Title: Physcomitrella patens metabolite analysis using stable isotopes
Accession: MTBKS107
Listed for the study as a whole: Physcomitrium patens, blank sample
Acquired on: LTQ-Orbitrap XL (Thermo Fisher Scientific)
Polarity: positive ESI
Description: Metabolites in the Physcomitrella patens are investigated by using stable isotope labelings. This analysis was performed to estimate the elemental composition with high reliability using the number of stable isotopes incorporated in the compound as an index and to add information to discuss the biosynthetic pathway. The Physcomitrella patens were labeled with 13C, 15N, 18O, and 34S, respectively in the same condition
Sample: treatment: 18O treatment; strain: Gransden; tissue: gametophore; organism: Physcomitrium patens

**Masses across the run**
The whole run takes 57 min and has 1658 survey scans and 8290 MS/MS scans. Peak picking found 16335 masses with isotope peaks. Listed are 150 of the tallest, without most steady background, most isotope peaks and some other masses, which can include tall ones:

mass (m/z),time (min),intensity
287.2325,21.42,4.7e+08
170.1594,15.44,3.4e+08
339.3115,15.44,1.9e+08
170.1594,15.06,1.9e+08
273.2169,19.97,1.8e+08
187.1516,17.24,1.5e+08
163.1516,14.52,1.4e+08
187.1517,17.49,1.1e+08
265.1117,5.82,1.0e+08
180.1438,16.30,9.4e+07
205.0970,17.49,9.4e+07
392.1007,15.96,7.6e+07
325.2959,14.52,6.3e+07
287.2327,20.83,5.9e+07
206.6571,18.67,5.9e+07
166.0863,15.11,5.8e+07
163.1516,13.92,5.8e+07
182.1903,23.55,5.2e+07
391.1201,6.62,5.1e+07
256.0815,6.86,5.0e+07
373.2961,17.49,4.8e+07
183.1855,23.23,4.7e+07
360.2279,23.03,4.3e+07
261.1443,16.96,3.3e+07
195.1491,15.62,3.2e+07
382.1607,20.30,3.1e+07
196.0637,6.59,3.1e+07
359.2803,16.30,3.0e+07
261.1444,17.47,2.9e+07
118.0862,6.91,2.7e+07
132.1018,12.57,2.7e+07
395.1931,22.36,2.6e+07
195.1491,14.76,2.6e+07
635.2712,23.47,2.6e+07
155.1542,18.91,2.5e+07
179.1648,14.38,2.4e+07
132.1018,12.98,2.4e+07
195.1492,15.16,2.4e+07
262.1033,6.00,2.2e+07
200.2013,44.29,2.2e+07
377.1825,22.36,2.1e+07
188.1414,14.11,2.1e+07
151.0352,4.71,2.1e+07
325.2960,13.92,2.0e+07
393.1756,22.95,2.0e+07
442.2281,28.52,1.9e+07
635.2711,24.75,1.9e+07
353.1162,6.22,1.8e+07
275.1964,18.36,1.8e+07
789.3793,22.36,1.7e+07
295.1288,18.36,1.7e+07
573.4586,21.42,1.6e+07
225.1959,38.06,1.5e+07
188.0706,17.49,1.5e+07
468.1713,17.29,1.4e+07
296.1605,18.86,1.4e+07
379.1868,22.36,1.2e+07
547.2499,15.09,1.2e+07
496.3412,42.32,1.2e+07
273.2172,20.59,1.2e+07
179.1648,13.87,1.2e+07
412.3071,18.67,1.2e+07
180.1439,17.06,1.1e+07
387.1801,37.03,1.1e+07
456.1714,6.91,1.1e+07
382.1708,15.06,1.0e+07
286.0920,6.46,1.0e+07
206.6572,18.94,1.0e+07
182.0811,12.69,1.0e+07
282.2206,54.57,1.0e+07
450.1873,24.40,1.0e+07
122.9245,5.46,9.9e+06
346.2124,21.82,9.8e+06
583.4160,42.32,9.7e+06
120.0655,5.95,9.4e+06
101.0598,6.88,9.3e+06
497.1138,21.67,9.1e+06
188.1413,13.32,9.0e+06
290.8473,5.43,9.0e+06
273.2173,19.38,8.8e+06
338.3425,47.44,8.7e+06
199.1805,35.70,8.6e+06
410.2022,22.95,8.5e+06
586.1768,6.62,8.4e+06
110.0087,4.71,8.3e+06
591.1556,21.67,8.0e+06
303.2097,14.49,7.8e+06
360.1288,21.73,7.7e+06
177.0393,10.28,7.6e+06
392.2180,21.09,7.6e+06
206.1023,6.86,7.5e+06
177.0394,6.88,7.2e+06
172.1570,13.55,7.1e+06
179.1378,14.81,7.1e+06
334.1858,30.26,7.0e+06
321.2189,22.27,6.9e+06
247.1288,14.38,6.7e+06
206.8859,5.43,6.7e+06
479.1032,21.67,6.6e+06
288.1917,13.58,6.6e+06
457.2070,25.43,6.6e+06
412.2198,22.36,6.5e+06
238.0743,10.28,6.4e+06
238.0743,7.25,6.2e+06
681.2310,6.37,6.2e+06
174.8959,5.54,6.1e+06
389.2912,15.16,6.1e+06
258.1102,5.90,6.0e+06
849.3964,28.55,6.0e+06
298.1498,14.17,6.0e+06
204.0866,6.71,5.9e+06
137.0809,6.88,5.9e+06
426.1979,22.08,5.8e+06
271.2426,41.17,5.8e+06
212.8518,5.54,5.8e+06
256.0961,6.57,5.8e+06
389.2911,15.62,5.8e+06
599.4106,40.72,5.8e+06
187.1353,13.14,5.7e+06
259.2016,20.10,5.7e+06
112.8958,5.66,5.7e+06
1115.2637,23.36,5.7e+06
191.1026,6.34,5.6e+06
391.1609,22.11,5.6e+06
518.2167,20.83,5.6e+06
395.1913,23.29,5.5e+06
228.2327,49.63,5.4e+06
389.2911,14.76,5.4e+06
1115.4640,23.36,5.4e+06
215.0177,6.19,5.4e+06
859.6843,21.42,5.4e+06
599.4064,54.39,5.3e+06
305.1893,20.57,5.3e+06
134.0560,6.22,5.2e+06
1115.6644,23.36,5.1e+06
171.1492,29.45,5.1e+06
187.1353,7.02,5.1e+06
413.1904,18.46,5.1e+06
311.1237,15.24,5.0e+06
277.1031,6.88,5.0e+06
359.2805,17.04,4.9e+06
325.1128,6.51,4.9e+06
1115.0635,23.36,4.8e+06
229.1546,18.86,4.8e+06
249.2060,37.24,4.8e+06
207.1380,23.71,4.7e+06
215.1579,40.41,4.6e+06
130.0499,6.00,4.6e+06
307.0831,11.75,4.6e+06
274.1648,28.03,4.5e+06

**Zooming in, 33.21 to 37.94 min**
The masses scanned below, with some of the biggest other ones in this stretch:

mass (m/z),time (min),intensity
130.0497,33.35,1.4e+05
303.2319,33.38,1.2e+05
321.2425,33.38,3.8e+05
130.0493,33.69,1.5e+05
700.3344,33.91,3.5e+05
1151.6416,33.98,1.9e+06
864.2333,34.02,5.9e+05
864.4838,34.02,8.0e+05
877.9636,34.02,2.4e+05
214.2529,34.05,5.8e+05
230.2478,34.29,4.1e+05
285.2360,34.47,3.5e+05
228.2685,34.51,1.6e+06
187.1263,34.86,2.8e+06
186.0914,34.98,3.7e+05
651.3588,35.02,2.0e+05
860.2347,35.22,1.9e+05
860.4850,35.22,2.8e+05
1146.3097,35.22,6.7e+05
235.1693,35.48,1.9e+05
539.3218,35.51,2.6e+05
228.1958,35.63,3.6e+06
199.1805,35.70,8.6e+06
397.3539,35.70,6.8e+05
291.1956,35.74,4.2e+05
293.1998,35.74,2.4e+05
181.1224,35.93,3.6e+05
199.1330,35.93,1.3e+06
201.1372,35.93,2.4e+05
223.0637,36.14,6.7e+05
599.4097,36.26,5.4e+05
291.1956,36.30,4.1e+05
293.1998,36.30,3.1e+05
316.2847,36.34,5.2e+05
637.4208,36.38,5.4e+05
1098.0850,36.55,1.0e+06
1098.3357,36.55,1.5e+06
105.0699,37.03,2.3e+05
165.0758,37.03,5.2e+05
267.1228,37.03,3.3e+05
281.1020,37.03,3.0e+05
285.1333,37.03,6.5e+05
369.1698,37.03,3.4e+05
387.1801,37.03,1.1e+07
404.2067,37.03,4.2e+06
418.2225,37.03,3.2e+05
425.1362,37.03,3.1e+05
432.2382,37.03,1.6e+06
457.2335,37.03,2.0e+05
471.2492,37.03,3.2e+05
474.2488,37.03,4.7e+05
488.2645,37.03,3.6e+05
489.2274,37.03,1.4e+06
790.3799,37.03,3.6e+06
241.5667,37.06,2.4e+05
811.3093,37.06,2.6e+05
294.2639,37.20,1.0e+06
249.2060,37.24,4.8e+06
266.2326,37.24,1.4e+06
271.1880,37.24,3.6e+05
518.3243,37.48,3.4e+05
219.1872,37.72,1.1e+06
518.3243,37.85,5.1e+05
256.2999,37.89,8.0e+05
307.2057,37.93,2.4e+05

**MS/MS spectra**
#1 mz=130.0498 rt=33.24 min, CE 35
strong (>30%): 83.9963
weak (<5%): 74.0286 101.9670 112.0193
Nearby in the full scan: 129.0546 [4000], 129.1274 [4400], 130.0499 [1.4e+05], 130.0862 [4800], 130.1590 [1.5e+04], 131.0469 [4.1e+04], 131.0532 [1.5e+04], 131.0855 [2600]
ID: Ion formula C5H8NO3+; adduct and structure open. This scan alone may not settle the call. Much of the strong signal is not assigned to this ion.

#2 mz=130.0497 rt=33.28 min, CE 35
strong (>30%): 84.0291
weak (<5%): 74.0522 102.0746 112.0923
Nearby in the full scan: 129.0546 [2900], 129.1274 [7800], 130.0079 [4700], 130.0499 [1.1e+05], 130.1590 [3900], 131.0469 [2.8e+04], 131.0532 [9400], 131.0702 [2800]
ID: Ion formula C5H8NO3+; adduct and structure open. This scan alone may not settle the call. Much of the strong signal is not assigned to this ion.

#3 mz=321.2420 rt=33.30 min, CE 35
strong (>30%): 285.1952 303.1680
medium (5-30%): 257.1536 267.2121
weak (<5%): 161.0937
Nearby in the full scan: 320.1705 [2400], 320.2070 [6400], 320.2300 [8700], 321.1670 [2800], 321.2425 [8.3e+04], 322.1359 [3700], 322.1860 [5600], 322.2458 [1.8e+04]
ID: Ion formula probably C20H33O3+. This scan alone may not settle the call. Much of the strong signal is not assigned to this ion.

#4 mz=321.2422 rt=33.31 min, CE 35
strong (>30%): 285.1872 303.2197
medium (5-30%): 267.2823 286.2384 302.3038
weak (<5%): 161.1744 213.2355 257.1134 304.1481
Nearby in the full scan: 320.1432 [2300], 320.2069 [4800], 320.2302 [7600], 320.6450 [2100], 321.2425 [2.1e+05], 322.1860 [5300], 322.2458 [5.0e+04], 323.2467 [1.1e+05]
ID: Ion formula probably C20H33O3+. This scan alone may not settle the call. Much of the strong signal is not assigned to this ion.

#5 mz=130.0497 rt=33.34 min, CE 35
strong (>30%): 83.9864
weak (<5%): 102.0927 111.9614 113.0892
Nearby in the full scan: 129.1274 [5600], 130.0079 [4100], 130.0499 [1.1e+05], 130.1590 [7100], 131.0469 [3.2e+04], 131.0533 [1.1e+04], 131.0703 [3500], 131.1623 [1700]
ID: Ion formula C5H8NO3+; adduct and structure open. This scan alone may not settle the call. Much of the strong signal is not assigned to this ion.

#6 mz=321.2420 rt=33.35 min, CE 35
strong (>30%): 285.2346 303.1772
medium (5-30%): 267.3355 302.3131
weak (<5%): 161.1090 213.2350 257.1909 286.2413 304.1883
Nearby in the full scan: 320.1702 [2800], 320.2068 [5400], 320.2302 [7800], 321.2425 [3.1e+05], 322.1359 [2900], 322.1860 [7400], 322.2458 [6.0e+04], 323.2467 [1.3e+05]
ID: Ion formula probably C20H33O3+. This scan alone may not settle the call. Much of the strong signal is not assigned to this ion.

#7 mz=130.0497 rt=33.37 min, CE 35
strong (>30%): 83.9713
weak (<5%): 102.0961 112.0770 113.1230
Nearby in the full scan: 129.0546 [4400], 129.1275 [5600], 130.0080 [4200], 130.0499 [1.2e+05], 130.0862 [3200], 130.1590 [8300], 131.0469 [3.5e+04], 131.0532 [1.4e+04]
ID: Ion formula C5H8NO3+; adduct and structure open. This scan alone may not settle the call. Much of the strong signal is not assigned to this ion.

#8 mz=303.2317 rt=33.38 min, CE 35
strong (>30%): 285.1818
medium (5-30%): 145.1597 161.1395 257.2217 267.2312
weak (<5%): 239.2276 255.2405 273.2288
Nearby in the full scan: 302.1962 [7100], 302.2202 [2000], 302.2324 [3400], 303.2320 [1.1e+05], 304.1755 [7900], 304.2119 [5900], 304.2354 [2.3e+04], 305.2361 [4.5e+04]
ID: Ion formula probably C20H31O2+. This ion alone may not settle the call. Much of the strong signal is not assigned to this ion.

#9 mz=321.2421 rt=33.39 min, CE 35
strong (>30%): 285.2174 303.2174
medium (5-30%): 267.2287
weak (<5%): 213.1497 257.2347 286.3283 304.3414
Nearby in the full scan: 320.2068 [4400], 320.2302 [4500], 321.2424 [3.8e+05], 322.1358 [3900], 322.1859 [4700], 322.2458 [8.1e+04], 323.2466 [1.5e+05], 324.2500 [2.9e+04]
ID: Ion formula probably C20H33O3+. This scan alone may not settle the call.

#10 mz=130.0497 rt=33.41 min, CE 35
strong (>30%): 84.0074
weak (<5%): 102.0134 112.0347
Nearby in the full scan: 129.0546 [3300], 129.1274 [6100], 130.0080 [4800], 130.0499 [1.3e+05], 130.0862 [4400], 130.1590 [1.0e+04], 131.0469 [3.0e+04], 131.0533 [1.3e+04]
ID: Ion formula C5H8NO3+; adduct and structure open.
Peak formulas, by exact mass: 84.0074: C3H2NO2+ loss of C2H6O

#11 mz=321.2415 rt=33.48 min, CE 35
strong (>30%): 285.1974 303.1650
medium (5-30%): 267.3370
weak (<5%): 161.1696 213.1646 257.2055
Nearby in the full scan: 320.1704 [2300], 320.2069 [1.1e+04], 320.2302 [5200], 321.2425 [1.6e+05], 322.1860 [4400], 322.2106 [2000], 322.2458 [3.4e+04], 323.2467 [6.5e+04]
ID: Ion formula probably C20H33O3+. This scan alone may not settle the call. Much of the strong signal is not assigned to this ion.

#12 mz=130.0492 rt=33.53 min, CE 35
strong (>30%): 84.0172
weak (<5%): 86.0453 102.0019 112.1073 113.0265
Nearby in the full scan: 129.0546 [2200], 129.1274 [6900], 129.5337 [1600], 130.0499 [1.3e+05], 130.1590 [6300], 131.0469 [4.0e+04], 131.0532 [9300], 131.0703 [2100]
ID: Ion formula C5H8NO3+; adduct and structure open. This scan alone may not settle the call. Much of the strong signal is not assigned to this ion.

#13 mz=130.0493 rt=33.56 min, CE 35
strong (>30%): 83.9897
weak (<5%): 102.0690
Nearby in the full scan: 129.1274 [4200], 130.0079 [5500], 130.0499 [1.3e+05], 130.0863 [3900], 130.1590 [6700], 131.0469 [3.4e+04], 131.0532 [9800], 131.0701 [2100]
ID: Ion formula C5H8NO3+; adduct and structure open. This scan alone may not settle the call. Much of the strong signal is not assigned to this ion.

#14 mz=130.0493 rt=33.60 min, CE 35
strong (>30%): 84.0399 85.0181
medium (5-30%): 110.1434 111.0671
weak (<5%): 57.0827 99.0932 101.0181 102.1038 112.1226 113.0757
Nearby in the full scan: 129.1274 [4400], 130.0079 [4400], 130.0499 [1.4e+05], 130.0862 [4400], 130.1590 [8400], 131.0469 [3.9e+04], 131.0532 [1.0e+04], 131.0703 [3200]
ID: Ion formula C5H8NO3+; adduct and structure open. This scan alone may not settle the call.

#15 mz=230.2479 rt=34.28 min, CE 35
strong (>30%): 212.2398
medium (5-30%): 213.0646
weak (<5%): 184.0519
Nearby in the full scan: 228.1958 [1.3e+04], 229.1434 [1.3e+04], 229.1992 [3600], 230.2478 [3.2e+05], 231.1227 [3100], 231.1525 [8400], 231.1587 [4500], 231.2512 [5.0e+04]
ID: Ion formula probably C14H32NO+.

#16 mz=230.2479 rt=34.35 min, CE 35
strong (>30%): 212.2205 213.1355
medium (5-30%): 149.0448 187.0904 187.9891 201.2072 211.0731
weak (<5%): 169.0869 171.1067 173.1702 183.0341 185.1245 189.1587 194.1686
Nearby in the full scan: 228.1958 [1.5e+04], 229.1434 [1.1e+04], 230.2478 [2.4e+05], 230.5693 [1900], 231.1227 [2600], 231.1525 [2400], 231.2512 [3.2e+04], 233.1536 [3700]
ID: Ion formula probably C14H32NO+. Much of the strong signal is not assigned to this ion.

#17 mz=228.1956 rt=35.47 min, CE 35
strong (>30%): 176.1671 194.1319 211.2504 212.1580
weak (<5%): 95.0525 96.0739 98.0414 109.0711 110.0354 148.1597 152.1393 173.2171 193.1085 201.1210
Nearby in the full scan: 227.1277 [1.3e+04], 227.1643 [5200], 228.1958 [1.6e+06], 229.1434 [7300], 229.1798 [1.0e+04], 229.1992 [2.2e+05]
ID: Ion formula probably C13H26NO2+. This scan alone may not settle the call. Much of the strong signal is not assigned to this ion.

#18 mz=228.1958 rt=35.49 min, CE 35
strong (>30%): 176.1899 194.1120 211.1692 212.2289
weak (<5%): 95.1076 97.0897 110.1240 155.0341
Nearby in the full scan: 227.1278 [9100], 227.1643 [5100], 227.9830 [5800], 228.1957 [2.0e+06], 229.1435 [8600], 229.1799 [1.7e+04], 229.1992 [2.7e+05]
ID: Ion formula probably C13H26NO2+. This scan alone may not settle the call. Much of the strong signal is not assigned to this ion.

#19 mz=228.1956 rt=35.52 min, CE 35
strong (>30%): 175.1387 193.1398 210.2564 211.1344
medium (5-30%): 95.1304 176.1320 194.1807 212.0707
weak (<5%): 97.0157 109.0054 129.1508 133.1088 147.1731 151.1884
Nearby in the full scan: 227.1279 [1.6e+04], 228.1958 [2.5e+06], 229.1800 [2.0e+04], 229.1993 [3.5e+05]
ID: Ion formula probably C13H26NO2+. This scan alone may not settle the call. Much of the strong signal is not assigned to this ion.

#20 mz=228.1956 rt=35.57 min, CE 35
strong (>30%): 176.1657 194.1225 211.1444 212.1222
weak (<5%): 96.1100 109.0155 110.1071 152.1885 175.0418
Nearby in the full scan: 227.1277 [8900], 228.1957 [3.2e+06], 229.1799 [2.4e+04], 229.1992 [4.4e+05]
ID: Ion formula probably C13H26NO2+. This scan alone may not settle the call. Much of the strong signal is not assigned to this ion.

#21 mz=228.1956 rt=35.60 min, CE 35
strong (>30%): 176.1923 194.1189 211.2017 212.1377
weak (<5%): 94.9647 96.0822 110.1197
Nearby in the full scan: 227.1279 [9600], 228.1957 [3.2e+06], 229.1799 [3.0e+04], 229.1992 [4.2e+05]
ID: Ion formula probably C13H26NO2+. This scan alone may not settle the call. Much of the strong signal is not assigned to this ion.

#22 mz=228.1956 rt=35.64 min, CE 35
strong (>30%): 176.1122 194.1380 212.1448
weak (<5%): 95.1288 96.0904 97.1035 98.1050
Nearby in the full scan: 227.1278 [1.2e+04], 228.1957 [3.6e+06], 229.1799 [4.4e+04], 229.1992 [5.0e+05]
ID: Ion formula probably C13H26NO2+. This scan alone may not settle the call. Much of the strong signal is not assigned to this ion.

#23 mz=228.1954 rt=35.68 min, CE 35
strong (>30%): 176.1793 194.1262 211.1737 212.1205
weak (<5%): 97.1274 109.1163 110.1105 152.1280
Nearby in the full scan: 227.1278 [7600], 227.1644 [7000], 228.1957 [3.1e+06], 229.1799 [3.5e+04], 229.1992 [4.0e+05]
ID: Ion formula C13H26NO2+; adduct and structure open. This scan alone may not settle the call. Much of the strong signal is not assigned to this ion.

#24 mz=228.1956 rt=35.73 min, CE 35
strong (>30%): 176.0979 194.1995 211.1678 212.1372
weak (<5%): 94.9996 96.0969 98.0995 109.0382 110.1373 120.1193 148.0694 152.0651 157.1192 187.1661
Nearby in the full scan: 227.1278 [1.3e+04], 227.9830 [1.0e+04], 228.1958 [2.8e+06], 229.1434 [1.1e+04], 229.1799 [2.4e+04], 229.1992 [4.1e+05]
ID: Ion formula probably C13H26NO2+. Much of the strong signal is not assigned to this ion.

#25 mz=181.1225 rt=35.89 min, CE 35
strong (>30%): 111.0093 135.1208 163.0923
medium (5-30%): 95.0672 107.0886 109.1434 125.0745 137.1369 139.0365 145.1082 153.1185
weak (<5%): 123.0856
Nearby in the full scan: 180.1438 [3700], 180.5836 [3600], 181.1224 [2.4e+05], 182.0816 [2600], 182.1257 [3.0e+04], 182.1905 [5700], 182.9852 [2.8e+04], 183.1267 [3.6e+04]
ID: Ion formula probably C11H17O2+. This spectrum alone may not be enough to confirm it. Much of the strong signal is not assigned to this ion.

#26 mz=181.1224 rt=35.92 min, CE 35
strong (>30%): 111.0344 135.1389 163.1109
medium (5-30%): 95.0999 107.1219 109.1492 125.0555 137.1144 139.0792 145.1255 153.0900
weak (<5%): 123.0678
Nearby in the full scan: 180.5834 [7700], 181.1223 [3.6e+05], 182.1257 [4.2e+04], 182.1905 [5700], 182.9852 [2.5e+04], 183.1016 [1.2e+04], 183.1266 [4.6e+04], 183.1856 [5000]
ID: Ion formula probably C11H17O2+. This spectrum alone may not be enough to confirm it.
Structure candidates for C11H16O2 [M+H]+, most likely first: 3-methyl-1-(7-oxabicyclo[2.2.1]heptan-2-yl)but-2-en-1-one, CC(C)=CC(=O)C1CC2CCC1O2 (0.07) | 2,2-dimethyl-5,6,7,8-tetrahydro-3H-chromen-4-one, CC1(C)CC(=O)C2=C(CCCC2)O1 (0.04) | none of these (0.89)
Peak formulas, by exact mass: 153.0900: C9H13O2+ loss of C2H4 | 163.1109: C11H15O+ loss of H2O

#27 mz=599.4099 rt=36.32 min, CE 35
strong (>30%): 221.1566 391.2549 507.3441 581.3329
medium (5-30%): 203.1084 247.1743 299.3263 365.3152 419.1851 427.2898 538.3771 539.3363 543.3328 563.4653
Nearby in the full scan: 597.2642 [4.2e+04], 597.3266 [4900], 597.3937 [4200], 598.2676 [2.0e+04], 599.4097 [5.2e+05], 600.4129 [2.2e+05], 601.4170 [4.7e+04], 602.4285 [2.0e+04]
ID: Ion formula probably C40H55O4+. This spectrum alone may not be enough to confirm it. Much of the strong signal is not assigned to this ion.

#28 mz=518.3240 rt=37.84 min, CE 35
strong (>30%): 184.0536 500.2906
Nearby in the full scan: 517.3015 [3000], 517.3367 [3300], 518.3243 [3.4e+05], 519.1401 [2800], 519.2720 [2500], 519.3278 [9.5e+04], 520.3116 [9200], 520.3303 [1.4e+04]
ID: Ion formula C26H49NO7P+; adduct and structure open. This scan alone may not settle the call.

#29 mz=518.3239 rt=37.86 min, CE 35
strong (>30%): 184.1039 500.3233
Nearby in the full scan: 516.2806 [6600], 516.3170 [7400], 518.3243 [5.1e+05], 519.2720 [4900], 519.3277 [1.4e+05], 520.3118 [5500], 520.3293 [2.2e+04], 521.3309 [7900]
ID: Ion formula C26H49NO7P+; adduct and structure open. This scan alone may not settle the call. Much of the strong signal is not assigned to this ion.

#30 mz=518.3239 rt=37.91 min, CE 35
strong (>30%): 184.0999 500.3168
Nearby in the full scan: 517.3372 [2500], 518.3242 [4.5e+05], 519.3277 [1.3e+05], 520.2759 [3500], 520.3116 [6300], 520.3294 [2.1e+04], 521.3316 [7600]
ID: Ion formula C26H49NO7P+; adduct and structure open. This scan alone may not settle the call.
Peak formulas, by exact mass: 500.3168: C26H47NO6P+ loss of H2O

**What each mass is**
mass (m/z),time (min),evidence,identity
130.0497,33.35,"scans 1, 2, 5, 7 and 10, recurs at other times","probably C5H8NO3+ (the spectrum may be mixed) (perhaps background, or a peak's tail)"
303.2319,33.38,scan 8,tentatively C20H31O2+ (the spectrum may be mixed)
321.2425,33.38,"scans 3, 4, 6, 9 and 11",tentatively C20H33O3+ (the spectrum may be mixed)
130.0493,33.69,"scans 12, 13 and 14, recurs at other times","probably C5H8NO3+ (the spectrum may be mixed) (perhaps background, or a peak's tail)"
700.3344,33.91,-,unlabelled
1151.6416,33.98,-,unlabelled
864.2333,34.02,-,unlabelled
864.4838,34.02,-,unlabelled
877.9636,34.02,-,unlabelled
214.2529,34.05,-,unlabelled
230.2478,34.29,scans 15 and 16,tentatively C14H32NO+
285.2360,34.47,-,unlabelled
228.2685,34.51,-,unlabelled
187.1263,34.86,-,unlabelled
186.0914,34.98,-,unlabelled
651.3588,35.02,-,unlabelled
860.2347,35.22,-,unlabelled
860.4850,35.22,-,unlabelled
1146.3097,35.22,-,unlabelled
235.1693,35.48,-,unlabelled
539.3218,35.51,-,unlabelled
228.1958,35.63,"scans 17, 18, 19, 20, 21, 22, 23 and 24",tentatively C13H26NO2+ (the spectrum may be mixed)
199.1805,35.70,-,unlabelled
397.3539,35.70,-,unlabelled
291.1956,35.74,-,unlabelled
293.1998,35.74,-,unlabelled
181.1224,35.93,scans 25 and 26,tentatively C11H17O2+ (the spectrum may be mixed)
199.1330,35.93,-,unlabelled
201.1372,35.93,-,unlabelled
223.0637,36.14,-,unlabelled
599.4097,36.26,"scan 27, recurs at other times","tentatively C40H55O4+ (the spectrum may be mixed) (perhaps background, or a peak's tail)"
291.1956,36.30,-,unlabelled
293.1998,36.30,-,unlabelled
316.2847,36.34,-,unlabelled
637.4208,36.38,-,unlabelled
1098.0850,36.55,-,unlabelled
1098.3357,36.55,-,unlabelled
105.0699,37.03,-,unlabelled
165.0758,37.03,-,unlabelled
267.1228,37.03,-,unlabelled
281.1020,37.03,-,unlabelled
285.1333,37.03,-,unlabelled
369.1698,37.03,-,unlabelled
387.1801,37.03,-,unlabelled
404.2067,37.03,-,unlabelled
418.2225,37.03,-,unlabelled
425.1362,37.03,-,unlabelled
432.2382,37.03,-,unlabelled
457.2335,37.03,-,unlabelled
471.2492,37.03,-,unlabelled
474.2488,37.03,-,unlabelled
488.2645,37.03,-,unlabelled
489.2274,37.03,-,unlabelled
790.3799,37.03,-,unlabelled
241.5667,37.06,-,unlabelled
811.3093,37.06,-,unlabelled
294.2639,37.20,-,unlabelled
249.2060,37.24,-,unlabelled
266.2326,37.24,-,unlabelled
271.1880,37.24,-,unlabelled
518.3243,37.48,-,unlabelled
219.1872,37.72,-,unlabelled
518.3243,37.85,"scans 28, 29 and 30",probably C26H49NO7P+
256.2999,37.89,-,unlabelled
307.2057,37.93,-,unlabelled